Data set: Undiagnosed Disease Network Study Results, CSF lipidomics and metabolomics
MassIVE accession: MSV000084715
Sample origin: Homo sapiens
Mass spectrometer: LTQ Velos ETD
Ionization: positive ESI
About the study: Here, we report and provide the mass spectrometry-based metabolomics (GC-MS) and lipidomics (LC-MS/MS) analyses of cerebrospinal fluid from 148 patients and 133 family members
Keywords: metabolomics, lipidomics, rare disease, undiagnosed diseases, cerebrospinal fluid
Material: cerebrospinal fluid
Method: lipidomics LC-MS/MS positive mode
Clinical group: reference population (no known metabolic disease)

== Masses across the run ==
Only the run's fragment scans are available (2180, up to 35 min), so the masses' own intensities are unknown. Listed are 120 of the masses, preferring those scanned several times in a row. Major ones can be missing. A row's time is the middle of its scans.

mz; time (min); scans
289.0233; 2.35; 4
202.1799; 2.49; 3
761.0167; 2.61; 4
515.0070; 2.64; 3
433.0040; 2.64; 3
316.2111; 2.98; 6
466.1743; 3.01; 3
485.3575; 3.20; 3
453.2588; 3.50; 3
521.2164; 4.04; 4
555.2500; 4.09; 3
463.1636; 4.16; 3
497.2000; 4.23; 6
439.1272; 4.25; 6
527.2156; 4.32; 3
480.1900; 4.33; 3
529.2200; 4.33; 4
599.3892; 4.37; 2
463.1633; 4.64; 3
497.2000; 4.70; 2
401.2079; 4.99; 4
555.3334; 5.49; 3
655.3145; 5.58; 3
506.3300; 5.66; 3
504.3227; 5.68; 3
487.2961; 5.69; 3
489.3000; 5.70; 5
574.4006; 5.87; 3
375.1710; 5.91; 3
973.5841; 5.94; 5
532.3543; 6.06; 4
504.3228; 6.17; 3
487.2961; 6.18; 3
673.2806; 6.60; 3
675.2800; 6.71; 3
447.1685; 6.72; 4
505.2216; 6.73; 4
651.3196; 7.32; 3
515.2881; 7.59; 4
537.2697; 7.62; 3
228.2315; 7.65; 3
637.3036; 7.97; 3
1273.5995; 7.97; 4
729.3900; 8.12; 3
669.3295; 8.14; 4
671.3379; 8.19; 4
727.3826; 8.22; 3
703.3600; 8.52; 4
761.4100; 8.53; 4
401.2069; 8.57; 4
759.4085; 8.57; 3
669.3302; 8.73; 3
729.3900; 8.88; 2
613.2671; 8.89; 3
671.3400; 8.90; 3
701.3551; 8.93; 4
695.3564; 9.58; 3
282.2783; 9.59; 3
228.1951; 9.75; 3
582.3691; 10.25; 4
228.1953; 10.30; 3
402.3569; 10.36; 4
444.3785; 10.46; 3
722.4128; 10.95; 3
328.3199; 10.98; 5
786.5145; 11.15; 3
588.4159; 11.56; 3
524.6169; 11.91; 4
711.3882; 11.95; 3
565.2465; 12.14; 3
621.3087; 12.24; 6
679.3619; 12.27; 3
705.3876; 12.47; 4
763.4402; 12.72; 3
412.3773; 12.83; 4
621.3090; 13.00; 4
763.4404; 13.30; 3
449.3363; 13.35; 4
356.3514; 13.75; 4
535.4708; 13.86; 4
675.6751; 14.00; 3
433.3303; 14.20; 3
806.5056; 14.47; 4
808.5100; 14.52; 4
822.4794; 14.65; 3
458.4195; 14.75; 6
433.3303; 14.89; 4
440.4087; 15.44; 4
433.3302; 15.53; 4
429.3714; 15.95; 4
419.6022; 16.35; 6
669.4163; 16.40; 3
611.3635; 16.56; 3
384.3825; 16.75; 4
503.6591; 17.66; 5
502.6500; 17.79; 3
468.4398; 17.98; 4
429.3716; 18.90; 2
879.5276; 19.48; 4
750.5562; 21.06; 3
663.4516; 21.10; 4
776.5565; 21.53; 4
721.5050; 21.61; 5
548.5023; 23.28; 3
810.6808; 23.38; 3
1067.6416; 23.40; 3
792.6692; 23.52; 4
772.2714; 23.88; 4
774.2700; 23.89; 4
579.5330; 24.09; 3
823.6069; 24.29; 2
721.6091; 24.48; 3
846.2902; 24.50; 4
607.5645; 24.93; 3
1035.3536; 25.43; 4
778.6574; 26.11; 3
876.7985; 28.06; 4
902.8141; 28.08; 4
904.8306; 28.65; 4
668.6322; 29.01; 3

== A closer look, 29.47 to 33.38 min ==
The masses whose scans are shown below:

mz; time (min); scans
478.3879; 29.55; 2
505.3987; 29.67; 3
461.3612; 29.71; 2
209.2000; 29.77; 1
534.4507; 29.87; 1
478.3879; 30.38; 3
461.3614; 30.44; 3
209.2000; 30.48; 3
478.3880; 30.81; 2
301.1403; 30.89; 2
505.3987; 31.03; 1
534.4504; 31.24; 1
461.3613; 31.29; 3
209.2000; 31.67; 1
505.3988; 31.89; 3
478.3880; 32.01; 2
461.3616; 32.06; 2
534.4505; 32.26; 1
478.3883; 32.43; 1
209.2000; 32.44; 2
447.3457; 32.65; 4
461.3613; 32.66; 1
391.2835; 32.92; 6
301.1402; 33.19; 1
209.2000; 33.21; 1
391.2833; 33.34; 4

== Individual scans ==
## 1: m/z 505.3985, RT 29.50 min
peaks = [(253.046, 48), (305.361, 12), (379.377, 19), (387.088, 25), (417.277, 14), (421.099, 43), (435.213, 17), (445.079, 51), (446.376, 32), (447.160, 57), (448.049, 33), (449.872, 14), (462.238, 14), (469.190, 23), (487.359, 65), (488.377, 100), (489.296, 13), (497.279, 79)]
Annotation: Best ion formula, uncertain: C30H53N2O4+. A better scan would help confirm this.

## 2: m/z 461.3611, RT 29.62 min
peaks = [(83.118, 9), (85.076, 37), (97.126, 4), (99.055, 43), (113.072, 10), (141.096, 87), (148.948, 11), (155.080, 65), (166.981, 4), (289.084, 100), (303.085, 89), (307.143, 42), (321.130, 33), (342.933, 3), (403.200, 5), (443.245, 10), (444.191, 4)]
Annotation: Best ion formula, uncertain: C29H49O4+. A better scan would help confirm this. Some main peaks are unassigned, so the spectrum may be mixed.

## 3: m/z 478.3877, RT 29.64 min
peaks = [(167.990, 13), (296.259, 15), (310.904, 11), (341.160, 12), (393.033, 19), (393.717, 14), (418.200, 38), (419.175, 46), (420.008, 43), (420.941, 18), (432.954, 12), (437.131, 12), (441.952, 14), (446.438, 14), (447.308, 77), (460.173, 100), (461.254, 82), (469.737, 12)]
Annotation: Best ion formula, uncertain: C29H52NO4+. Some main peaks are unassigned, so the spectrum may be mixed.

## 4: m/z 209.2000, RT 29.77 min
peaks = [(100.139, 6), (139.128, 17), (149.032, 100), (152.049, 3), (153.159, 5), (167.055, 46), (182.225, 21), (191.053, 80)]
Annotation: Best ion formula, uncertain: C13H25N2+. A better scan would help confirm this. Some main peaks are unassigned, so the spectrum may be mixed.

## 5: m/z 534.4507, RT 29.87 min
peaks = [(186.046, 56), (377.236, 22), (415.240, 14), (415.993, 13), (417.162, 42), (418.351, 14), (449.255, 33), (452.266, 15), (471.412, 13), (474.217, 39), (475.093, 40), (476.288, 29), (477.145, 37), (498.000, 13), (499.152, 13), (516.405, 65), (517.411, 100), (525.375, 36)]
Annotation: Best ion formula, uncertain: C33H60NO4+. A better scan would help confirm this.

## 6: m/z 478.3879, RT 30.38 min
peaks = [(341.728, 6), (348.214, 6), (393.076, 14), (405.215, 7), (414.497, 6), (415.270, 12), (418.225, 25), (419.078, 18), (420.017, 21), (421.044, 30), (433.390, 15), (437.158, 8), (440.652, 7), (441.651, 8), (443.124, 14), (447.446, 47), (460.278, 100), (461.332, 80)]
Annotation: Best ion formula, uncertain: C29H52NO4+. A better scan would help confirm this. Some main peaks are unassigned, so the spectrum may be mixed.

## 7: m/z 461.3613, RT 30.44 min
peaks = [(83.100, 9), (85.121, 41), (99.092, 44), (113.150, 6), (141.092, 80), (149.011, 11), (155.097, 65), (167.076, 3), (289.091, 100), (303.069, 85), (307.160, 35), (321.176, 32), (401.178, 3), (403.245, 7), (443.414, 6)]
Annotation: Best ion formula, uncertain: C29H49O4+. Another ion of the same compound would help confirm this. Some main peaks are unassigned, so the spectrum may be mixed.

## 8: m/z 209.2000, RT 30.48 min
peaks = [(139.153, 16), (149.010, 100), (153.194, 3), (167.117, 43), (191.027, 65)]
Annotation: Best ion formula, uncertain: C13H25N2+. A better scan would help confirm this. Some main peaks are unassigned, so the spectrum may be mixed.

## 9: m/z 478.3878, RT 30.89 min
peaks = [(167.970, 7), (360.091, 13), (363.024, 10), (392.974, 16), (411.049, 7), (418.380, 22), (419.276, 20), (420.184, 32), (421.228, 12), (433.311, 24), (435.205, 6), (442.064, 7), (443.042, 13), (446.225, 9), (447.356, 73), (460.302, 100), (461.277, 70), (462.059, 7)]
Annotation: Best ion formula, uncertain: C29H52NO4+. A better scan would help confirm this. Some main peaks are unassigned, so the spectrum may be mixed.

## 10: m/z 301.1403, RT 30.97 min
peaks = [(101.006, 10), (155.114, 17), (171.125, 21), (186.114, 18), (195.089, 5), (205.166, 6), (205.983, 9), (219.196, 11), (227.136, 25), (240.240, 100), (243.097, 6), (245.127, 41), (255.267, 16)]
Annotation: The ion is C16H22NaO4+. Another ion of the same compound would help confirm this.

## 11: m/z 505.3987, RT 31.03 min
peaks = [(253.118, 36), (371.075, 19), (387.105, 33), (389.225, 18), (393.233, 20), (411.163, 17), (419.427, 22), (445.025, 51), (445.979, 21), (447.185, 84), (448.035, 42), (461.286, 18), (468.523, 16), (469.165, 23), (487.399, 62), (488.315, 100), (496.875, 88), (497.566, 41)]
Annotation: Best ion formula, uncertain: C30H53N2O4+. A better scan would help confirm this. Some main peaks are unassigned, so the spectrum may be mixed.

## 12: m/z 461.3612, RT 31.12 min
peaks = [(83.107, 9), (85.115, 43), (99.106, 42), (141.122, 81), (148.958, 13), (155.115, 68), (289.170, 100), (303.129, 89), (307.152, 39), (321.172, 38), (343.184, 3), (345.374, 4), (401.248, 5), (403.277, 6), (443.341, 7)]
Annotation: Best ion formula, uncertain: C29H49O4+. Another ion of the same compound would help confirm this. Some main peaks are unassigned, so the spectrum may be mixed.

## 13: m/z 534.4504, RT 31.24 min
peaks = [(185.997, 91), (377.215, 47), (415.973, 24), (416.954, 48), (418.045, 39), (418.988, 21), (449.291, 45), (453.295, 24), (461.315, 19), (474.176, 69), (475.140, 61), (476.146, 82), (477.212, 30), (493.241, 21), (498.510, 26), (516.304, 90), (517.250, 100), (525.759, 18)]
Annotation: Best ion formula, uncertain: C33H60NO4+. A better scan would help confirm this. Some main peaks are unassigned, so the spectrum may be mixed.

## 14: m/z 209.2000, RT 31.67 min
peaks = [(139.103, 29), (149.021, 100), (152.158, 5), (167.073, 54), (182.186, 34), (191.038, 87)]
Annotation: Best ion formula, uncertain: C13H25N2+. A better scan would help confirm this. Some main peaks are unassigned, so the spectrum may be mixed.

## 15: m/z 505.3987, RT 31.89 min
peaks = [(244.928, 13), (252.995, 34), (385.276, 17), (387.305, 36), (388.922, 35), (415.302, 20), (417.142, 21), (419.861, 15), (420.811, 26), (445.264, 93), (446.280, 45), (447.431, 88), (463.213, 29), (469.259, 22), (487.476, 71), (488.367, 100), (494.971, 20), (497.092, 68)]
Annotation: Best ion formula, uncertain: C30H53N2O4+. A better scan would help confirm this.

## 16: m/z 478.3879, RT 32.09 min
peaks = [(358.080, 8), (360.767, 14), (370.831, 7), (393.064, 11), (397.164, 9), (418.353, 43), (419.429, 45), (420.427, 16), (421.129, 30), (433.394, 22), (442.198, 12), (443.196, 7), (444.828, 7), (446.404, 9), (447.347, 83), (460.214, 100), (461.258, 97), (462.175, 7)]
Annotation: Best ion formula, uncertain: C29H52NO4+. A better scan would help confirm this. Some main peaks are unassigned, so the spectrum may be mixed.

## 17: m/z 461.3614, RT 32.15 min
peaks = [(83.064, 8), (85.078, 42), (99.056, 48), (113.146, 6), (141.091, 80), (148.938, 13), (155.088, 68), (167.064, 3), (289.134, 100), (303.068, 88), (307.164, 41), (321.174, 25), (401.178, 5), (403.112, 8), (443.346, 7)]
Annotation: Best ion formula, uncertain: C29H49O4+. Another ion of the same compound would help confirm this. Some main peaks are unassigned, so the spectrum may be mixed.

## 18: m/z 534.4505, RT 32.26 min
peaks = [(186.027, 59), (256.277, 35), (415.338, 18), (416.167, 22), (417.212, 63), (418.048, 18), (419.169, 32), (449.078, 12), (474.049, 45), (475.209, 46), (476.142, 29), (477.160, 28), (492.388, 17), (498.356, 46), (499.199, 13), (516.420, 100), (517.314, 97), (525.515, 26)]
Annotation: Best ion formula, uncertain: C33H60NO4+. A better scan would help confirm this. Some main peaks are unassigned, so the spectrum may be mixed.

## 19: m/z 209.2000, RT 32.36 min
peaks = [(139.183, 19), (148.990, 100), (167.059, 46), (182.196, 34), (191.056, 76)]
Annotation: Best ion formula, uncertain: C13H25N2+. A better scan would help confirm this. Some main peaks are unassigned, so the spectrum may be mixed.

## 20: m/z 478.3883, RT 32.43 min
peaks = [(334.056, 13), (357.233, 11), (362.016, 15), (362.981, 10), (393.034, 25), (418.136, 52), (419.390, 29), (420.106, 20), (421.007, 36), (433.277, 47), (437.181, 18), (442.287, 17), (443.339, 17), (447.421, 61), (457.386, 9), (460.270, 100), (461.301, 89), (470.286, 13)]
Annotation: Best ion formula, uncertain: C29H52NO4+. A better scan would help confirm this. Some main peaks are unassigned, so the spectrum may be mixed.

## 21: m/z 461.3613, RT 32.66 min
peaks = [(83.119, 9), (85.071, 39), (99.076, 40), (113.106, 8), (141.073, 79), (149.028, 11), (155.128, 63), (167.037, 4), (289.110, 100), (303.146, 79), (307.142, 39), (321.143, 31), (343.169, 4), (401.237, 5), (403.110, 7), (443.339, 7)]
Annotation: Best ion formula, uncertain: C29H49O4+. Another ion of the same compound would help confirm this. Some main peaks are unassigned, so the spectrum may be mixed.

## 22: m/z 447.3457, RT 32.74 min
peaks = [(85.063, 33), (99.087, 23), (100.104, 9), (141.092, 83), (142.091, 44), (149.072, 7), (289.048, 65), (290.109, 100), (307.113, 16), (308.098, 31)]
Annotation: Best ion formula, uncertain: C28H47O4+. A better scan would help confirm this. Some main peaks are unassigned, so the spectrum may be mixed.

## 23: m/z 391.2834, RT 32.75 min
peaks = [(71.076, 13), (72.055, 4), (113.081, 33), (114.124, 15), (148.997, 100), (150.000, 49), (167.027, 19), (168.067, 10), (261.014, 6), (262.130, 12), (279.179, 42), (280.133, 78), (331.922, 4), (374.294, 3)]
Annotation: The ion is C24H39O4+. A better scan would help confirm this. Some main peaks are unassigned, so the spectrum may be mixed.

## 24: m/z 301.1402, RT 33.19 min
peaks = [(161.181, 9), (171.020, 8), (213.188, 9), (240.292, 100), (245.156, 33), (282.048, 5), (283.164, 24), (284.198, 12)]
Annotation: The ion is C16H22NaO4+. Another ion of the same compound would help confirm this.

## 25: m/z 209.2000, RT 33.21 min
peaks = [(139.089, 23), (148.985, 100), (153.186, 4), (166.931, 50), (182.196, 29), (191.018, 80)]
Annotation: Likely siloxane background ion. A better scan would help confirm this. (p = 0.93)

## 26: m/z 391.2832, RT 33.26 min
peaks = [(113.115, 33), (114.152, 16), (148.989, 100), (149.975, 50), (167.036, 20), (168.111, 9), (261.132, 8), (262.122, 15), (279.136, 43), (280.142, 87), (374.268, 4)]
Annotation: Best ion formula, uncertain: C24H39O4+. A better scan would help confirm this. Some main peaks are unassigned, so the spectrum may be mixed.

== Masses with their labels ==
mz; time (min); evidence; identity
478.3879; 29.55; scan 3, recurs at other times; tentatively C29H52NO4+ (the spectrum may be mixed) (perhaps background, or a peak's tail)
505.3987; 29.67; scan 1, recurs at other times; tentatively C30H53N2O4+ (perhaps background, or a peak's tail)
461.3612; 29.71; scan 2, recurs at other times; tentatively C29H49O4+ (the spectrum may be mixed) (perhaps background, or a peak's tail)
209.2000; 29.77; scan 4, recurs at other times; tentatively C13H25N2+ (the spectrum may be mixed) (perhaps background, or a peak's tail)
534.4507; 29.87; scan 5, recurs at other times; tentatively C33H60NO4+ (perhaps background, or a peak's tail)
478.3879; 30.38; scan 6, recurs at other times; tentatively C29H52NO4+ (the spectrum may be mixed) (perhaps background, or a peak's tail)
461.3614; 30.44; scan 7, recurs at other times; tentatively C29H49O4+ (the spectrum may be mixed) (perhaps background, or a peak's tail)
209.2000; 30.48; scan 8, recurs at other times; tentatively C13H25N2+ (the spectrum may be mixed) (perhaps background, or a peak's tail)
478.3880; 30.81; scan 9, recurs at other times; tentatively C29H52NO4+ (the spectrum may be mixed) (perhaps background, or a peak's tail)
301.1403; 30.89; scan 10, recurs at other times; probably C16H22NaO4+ (perhaps background, or a peak's tail)
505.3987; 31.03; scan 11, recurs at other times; tentatively C30H53N2O4+ (the spectrum may be mixed) (perhaps background, or a peak's tail)
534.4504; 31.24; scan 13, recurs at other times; tentatively C33H60NO4+ (the spectrum may be mixed) (perhaps background, or a peak's tail)
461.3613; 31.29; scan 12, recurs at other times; tentatively C29H49O4+ (the spectrum may be mixed) (perhaps background, or a peak's tail)
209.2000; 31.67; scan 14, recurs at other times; tentatively C13H25N2+ (the spectrum may be mixed) (perhaps background, or a peak's tail)
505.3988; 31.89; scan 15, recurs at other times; tentatively C30H53N2O4+ (perhaps background, or a peak's tail)
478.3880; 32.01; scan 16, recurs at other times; tentatively C29H52NO4+ (the spectrum may be mixed) (perhaps background, or a peak's tail)
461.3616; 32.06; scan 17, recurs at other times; tentatively C29H49O4+ (the spectrum may be mixed) (perhaps background, or a peak's tail)
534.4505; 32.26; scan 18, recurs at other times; tentatively C33H60NO4+ (the spectrum may be mixed) (perhaps background, or a peak's tail)
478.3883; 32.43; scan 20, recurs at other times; tentatively C29H52NO4+ (the spectrum may be mixed) (perhaps background, or a peak's tail)
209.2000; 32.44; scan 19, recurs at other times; tentatively C13H25N2+ (the spectrum may be mixed) (perhaps background, or a peak's tail)
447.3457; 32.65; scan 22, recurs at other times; tentatively C28H47O4+ (the spectrum may be mixed) (perhaps background, or a peak's tail)
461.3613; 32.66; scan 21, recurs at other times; tentatively C29H49O4+ (the spectrum may be mixed) (perhaps background, or a peak's tail)
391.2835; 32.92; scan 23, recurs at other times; probably C24H39O4+ (the spectrum may be mixed) (perhaps background, or a peak's tail)
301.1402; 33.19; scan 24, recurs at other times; probably C16H22NaO4+ (perhaps background, or a peak's tail)
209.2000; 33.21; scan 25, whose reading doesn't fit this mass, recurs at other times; unassigned (perhaps background, or a peak's tail)
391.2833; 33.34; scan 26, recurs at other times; tentatively C24H39O4+ (the spectrum may be mixed) (perhaps background, or a peak's tail)